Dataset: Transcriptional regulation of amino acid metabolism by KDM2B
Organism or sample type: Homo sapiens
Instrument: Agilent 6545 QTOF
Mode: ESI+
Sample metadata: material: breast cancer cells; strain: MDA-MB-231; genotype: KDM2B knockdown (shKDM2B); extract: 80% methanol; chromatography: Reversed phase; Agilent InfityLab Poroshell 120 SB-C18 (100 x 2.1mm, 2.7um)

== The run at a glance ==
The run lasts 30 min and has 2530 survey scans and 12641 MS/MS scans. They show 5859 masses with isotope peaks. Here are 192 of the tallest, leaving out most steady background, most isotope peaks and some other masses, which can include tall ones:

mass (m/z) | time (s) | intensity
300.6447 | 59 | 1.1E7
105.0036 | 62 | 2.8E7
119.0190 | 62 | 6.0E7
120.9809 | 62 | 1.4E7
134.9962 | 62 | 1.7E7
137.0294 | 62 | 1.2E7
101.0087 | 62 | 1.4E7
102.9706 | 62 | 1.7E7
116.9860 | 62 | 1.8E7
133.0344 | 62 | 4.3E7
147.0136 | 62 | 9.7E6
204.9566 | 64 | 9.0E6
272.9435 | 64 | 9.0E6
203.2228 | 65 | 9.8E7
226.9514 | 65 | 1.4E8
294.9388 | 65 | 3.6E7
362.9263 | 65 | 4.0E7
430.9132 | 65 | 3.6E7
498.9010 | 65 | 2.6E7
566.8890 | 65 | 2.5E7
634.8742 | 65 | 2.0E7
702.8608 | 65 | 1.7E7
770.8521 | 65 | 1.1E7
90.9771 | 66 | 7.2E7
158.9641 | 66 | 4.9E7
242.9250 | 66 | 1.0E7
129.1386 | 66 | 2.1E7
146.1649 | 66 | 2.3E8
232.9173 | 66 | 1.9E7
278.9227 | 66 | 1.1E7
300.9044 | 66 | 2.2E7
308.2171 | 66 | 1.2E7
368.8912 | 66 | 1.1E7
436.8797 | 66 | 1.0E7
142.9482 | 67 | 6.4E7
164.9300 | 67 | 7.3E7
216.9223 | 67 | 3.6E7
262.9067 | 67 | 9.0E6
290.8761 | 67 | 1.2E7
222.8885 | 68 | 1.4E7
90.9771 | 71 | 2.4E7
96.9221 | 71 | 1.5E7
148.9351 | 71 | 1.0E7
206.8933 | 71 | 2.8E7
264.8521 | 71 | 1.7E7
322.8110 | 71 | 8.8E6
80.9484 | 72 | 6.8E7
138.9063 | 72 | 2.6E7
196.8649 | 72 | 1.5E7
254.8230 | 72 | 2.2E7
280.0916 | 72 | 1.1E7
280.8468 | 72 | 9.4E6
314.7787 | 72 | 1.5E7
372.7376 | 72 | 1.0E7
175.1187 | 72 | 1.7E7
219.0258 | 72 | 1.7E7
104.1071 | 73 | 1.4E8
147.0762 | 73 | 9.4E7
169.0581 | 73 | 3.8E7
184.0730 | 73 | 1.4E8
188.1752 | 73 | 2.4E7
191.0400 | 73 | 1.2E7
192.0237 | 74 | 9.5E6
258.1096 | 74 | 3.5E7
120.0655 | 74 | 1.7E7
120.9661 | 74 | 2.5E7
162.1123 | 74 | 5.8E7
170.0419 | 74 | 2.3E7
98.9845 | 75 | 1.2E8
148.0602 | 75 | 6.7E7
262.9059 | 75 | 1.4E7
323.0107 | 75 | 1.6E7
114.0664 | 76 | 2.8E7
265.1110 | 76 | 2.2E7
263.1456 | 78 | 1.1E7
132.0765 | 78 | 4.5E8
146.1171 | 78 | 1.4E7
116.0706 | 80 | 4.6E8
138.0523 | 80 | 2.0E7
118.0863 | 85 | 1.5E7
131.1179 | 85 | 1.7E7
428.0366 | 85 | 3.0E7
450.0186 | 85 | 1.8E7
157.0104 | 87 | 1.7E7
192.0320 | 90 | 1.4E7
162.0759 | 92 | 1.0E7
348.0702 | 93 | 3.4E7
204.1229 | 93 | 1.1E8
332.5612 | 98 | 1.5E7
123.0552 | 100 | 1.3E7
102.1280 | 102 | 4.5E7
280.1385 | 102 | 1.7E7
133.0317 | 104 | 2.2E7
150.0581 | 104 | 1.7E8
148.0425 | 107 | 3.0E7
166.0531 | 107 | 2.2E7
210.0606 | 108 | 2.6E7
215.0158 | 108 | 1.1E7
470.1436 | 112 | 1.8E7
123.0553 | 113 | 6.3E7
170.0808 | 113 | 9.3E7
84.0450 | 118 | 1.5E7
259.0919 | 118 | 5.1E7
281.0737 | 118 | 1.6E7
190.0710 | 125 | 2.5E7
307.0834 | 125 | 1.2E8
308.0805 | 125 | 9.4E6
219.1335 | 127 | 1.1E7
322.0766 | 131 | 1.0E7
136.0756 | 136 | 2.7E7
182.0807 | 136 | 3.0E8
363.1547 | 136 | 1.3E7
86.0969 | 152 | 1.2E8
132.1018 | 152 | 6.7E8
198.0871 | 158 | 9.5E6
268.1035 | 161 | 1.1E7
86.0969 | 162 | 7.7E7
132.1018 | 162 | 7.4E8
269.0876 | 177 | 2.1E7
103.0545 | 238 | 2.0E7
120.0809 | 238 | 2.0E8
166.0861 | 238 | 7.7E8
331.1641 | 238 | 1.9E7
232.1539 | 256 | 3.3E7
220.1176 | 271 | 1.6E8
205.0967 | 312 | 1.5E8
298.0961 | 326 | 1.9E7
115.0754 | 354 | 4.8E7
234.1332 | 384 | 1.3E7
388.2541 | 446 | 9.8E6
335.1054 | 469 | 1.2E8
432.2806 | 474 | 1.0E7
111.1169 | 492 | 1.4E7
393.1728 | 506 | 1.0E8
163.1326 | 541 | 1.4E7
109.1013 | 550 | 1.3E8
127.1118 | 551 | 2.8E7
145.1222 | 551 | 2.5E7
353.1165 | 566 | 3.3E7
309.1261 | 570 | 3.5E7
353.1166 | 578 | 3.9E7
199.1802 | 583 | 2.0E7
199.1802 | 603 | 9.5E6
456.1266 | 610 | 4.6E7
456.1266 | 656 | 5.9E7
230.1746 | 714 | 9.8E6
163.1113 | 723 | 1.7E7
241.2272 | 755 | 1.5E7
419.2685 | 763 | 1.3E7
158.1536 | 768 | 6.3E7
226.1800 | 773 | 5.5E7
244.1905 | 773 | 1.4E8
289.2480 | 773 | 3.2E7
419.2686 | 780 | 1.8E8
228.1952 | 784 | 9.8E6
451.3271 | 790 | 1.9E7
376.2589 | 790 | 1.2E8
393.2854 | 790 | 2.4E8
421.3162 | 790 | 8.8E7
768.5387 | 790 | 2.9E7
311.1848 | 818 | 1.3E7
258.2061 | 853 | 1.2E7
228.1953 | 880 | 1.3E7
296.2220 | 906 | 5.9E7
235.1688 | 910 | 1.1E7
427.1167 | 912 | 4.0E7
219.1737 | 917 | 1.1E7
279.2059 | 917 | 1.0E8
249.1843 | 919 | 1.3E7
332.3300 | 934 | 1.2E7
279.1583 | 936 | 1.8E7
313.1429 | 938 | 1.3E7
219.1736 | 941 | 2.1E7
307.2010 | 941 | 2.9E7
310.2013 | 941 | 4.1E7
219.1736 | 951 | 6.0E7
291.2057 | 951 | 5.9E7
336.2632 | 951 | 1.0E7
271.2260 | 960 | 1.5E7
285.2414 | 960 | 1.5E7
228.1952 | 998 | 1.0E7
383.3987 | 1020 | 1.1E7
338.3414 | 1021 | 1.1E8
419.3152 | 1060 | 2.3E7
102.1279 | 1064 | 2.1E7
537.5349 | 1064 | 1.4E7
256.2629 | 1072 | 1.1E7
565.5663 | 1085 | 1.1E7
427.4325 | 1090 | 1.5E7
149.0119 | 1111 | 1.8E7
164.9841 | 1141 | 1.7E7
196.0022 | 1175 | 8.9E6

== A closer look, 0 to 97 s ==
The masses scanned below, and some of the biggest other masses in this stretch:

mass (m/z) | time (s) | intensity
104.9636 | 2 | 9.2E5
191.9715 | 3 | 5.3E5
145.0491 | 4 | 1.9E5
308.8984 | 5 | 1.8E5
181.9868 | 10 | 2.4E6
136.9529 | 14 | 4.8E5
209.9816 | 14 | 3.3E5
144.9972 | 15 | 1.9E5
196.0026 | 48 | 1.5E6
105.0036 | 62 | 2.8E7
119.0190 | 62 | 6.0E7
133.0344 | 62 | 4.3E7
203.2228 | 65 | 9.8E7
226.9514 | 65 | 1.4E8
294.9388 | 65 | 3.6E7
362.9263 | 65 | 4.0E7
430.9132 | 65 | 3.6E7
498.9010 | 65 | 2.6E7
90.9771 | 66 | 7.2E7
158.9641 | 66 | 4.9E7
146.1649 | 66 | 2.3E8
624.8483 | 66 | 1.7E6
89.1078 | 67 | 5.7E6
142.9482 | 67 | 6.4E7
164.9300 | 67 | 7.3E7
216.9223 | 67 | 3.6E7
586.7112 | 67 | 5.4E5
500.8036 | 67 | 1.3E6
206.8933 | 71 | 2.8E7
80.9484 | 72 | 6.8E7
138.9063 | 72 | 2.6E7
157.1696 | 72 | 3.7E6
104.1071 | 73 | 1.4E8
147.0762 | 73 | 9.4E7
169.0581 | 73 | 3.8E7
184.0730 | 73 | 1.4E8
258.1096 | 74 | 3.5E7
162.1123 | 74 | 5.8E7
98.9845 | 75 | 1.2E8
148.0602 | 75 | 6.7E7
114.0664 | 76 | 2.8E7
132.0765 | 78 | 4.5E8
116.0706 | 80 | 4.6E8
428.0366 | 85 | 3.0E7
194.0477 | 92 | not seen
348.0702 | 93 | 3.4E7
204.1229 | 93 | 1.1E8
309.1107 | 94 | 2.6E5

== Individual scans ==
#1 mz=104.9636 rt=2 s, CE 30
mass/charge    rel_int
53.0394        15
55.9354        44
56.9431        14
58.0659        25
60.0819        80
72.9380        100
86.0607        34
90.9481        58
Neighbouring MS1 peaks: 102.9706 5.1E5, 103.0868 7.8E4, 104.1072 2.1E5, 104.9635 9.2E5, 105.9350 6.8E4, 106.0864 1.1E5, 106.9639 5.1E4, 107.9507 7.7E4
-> Likely iron adduct ion: FeCH5O2+. Confidence 0.97.

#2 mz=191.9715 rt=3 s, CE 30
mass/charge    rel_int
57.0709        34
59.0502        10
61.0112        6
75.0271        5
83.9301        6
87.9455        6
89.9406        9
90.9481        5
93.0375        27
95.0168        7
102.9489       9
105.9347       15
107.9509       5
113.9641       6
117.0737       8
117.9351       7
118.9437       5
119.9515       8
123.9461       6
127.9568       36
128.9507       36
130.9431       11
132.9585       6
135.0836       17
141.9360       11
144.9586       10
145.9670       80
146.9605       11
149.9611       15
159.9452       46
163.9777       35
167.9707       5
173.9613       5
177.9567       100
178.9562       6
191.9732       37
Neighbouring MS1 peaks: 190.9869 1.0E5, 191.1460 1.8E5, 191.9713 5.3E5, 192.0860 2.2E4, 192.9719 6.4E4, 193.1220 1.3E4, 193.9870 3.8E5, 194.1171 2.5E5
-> Likely inorganic or metal-containing ion. Confidence 0.80.

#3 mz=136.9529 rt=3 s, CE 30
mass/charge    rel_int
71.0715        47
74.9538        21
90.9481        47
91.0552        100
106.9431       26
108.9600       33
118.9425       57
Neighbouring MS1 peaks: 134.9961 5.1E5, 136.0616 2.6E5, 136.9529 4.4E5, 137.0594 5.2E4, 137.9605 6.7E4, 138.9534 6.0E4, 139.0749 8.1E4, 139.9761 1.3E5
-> Likely inorganic or metal-containing ion. Confidence 0.80.

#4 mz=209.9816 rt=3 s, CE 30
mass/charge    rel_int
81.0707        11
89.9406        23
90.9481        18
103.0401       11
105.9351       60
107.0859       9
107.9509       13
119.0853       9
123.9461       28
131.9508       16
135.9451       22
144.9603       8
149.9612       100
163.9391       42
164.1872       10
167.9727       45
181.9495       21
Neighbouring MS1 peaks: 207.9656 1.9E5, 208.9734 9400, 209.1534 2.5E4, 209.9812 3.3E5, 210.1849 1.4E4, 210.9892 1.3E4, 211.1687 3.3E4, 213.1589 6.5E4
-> Likely inorganic or metal-containing ion. Confidence 0.80.

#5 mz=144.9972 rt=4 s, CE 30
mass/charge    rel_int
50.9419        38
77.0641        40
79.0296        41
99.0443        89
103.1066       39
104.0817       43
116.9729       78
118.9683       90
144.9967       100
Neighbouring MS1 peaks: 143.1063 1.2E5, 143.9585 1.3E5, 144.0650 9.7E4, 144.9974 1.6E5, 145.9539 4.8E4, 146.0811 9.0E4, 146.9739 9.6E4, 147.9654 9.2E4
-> Likely inorganic or metal-containing ion. A better scan would help confirm this. Confidence 0.78.

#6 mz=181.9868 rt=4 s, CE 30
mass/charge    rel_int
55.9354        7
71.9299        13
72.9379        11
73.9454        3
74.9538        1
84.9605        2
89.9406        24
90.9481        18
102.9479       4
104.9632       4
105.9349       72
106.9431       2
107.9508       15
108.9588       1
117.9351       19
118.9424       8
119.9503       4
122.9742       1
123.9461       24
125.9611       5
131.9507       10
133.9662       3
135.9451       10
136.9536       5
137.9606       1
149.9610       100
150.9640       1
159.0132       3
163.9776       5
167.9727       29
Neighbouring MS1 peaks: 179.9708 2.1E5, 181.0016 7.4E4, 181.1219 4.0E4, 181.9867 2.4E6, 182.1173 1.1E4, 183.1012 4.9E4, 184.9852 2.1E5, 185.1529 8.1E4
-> Likely inorganic or metal-containing ion. Confidence 0.80.

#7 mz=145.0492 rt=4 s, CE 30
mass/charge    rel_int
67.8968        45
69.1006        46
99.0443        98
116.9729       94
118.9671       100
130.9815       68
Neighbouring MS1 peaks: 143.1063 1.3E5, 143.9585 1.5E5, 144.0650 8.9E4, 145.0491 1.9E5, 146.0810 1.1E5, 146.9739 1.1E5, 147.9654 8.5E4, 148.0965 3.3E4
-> The ion is C6H9O4+. May be an in-source fragment. Some main peaks are unassigned, so the spectrum may be mixed.

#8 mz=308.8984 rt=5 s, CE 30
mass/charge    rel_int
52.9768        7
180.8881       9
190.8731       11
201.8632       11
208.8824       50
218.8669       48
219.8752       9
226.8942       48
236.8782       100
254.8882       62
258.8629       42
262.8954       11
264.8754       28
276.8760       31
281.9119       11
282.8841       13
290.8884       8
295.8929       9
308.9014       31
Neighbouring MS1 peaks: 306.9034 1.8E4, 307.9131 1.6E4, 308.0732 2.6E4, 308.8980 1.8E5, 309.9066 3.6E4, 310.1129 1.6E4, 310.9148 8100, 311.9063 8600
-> Likely inorganic or metal-containing ion. Confidence 0.80.

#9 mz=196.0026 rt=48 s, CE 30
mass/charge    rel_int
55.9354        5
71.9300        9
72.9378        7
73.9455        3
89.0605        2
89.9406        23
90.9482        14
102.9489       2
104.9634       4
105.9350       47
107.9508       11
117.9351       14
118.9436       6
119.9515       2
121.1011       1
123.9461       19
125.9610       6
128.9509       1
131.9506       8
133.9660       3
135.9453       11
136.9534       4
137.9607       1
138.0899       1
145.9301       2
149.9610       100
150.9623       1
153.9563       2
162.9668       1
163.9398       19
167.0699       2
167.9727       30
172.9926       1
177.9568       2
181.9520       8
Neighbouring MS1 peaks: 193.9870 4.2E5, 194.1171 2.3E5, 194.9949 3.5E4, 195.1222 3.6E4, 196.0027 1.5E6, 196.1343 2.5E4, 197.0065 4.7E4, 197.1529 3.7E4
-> Likely inorganic or metal-containing ion. Confidence 0.80.

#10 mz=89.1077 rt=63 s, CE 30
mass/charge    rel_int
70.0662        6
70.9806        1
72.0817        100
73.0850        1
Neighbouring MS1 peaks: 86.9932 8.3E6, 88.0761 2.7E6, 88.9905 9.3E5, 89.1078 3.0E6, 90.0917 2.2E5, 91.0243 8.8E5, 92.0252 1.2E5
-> Likely formula C4H12N2 ([M+H]+, ion C4H13N2+). Confidence 0.81. Likely class: Organonitrogen compounds.
Possible structures for C4H12N2 [M+H]+ (probability):
- Putrescine, NCCCCN (0.21)
- 1,1-Dimethylethylenediamine, CN(C)CCN (0.05)
- N-Ethylethylenediamine, CCNCCN (0.03)
- none of these (0.71)
Peak assignments:
- 72.0817: C4H10N+ loss of NH3

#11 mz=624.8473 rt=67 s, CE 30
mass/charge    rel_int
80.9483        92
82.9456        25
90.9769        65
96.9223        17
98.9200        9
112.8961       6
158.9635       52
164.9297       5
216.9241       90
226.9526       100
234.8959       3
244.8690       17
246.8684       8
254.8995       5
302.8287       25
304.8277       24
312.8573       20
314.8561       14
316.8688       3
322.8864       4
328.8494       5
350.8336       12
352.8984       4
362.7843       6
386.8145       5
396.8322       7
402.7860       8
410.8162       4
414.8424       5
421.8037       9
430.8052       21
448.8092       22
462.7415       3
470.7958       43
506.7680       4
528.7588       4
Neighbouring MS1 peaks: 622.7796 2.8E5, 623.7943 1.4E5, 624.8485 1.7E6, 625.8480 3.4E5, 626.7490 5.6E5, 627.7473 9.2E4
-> Likely inorganic or metal-containing ion. Confidence 0.80.

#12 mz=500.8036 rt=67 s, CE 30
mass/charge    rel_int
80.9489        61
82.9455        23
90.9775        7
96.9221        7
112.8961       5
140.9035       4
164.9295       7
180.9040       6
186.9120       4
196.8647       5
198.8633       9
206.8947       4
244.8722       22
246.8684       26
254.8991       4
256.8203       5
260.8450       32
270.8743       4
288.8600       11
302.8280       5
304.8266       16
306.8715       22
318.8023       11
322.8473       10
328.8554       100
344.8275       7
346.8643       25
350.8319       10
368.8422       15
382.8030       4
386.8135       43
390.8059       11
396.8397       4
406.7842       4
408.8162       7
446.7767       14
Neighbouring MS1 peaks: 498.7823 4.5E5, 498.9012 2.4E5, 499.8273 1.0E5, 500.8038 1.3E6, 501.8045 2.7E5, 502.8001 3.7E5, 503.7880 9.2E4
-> Likely inorganic or metal-containing ion. Confidence 0.65.

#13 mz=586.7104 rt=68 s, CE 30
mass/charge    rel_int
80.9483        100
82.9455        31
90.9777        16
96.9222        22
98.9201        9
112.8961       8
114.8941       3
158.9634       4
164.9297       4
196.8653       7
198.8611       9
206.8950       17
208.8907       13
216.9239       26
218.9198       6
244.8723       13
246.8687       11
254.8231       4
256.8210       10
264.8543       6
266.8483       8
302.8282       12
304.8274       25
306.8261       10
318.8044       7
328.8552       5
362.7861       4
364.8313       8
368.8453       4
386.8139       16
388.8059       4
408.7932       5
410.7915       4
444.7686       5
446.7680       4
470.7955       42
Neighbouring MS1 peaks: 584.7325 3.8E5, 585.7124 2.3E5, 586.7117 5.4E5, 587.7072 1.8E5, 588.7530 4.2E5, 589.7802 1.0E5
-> Likely inorganic or metal-containing ion. Confidence 0.65.

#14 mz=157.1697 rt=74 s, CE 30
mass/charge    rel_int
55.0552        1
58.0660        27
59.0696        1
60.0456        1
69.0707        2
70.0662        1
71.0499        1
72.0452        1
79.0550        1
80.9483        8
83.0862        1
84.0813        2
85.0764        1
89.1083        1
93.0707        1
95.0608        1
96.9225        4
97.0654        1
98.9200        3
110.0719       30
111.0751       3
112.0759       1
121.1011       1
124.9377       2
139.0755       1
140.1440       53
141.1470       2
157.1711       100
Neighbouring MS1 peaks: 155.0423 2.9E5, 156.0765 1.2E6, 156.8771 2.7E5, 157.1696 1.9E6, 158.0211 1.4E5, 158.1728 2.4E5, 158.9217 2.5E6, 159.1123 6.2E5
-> Ion formula probably C9H21N2+. The call may need more than this one scan. Confidence 0.84.
Possible structures for C9H20N2 [M+H]+ (probability):
- 4-Amino-2,2,6,6-tetramethylpyridine, CC1(C)CC(N)CC(C)(C)N1 (0.38)
- none of these (0.62)
Peak assignments:
- 58.0660: C3H8N+ loss of C6H13N
- 140.1440: C9H18N+ loss of NH3
- 157.1711: C9H21N2+ (precursor)

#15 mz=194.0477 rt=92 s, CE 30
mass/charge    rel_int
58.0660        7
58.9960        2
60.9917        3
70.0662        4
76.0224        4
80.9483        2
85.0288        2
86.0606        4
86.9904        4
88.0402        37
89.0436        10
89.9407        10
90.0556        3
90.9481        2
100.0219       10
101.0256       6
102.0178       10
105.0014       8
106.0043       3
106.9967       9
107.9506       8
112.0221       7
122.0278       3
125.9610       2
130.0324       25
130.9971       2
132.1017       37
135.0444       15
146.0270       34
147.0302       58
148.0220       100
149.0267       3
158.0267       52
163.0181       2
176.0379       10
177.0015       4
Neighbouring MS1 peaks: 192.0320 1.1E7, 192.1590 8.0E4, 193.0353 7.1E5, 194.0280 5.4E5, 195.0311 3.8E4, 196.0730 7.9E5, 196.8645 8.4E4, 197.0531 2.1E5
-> Ion formula probably C6H12NO4S+.

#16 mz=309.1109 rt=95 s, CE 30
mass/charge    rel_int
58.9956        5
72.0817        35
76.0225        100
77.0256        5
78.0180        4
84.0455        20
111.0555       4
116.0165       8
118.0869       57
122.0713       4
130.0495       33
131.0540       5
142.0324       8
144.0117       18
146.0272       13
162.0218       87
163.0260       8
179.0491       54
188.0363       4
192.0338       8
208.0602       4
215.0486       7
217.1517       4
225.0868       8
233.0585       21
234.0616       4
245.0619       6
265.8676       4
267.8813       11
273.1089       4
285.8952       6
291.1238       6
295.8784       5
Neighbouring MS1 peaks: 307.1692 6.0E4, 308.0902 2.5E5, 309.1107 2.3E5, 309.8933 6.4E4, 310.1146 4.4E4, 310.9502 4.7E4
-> Ion formula probably C11H21N2O6S+. Confidence 0.51.
Peak assignments:
- 58.9956: C2H3S+
- 72.0817: C4H10N+
- 76.0225: C2H6NS+
- 78.0180: CH4NO3+
- 84.0455: C4H6NO+
- 116.0165: C4H6NOS+
- 118.0869: C5H12NO2+
- 130.0495: C5H8NO3+
- 142.0324: C6H8NOS+
- 144.0117: C5H6NO2S+
- 146.0272: C5H8NO2S+
- 179.0491: C5H11N2O3S+
- 192.0338: C6H10NO4S+
- 208.0602: C10H10NO4+
- 215.0486: C8H11N2O3S+
- 225.0868: C10H13N2O4+
- 273.1089: C11H17N2O6+

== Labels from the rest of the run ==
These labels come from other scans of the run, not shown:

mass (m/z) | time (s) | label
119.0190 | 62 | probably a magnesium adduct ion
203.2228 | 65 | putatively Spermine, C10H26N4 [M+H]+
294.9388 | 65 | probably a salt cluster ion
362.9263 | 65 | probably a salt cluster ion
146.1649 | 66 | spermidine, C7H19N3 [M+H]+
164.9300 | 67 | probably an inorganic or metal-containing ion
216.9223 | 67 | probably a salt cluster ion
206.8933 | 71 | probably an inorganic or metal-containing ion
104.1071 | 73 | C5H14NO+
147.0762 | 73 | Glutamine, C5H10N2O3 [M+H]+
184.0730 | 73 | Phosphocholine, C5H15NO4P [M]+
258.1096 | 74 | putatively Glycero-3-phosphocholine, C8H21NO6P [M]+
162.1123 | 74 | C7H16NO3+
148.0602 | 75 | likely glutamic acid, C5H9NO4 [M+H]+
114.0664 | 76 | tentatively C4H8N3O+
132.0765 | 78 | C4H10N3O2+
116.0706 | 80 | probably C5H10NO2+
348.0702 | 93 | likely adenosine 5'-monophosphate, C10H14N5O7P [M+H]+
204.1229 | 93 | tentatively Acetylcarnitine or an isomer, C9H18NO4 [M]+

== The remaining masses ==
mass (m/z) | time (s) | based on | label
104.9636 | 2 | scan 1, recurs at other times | probably an iron adduct ion (perhaps background, or a peak's tail)
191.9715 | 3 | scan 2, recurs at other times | probably an inorganic or metal-containing ion (perhaps background, or a peak's tail)
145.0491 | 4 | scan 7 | probably C6H9O4+ (the spectrum may be mixed)
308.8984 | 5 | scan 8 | probably an inorganic or metal-containing ion
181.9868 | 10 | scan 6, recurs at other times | probably an inorganic or metal-containing ion (perhaps background, or a peak's tail)
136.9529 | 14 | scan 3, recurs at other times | probably an inorganic or metal-containing ion (perhaps background, or a peak's tail)
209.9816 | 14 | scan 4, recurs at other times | probably an inorganic or metal-containing ion (perhaps background, or a peak's tail)
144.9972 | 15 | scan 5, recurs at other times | probably an inorganic or metal-containing ion (perhaps background, or a peak's tail)
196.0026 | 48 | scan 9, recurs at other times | probably an inorganic or metal-containing ion (perhaps background, or a peak's tail)
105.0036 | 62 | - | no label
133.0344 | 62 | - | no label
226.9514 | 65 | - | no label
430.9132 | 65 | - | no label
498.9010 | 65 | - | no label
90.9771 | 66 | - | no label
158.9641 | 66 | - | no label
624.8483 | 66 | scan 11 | probably an inorganic or metal-containing ion
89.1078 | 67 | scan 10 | probably C4H12N2 [M+H]+
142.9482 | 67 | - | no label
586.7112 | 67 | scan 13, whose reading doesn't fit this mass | no label
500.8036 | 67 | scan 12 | probably an inorganic or metal-containing ion
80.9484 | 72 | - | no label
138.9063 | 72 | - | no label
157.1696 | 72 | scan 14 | tentatively C9H21N2+
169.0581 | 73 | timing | probably [M+Na]+ of the molecule that gives 147.0762 (Glutamine)
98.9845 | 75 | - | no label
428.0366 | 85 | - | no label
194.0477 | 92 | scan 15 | tentatively C6H12NO4S+ (not in the survey scan, so doubtful)
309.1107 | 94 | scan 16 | tentatively C11H21N2O6S+

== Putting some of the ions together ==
- At 73 s, 2 masses probably come from one molecule, Glutamine (C5H10N2O3): 147.0762 [M+H]+ and 169.0581 [M+Na]+.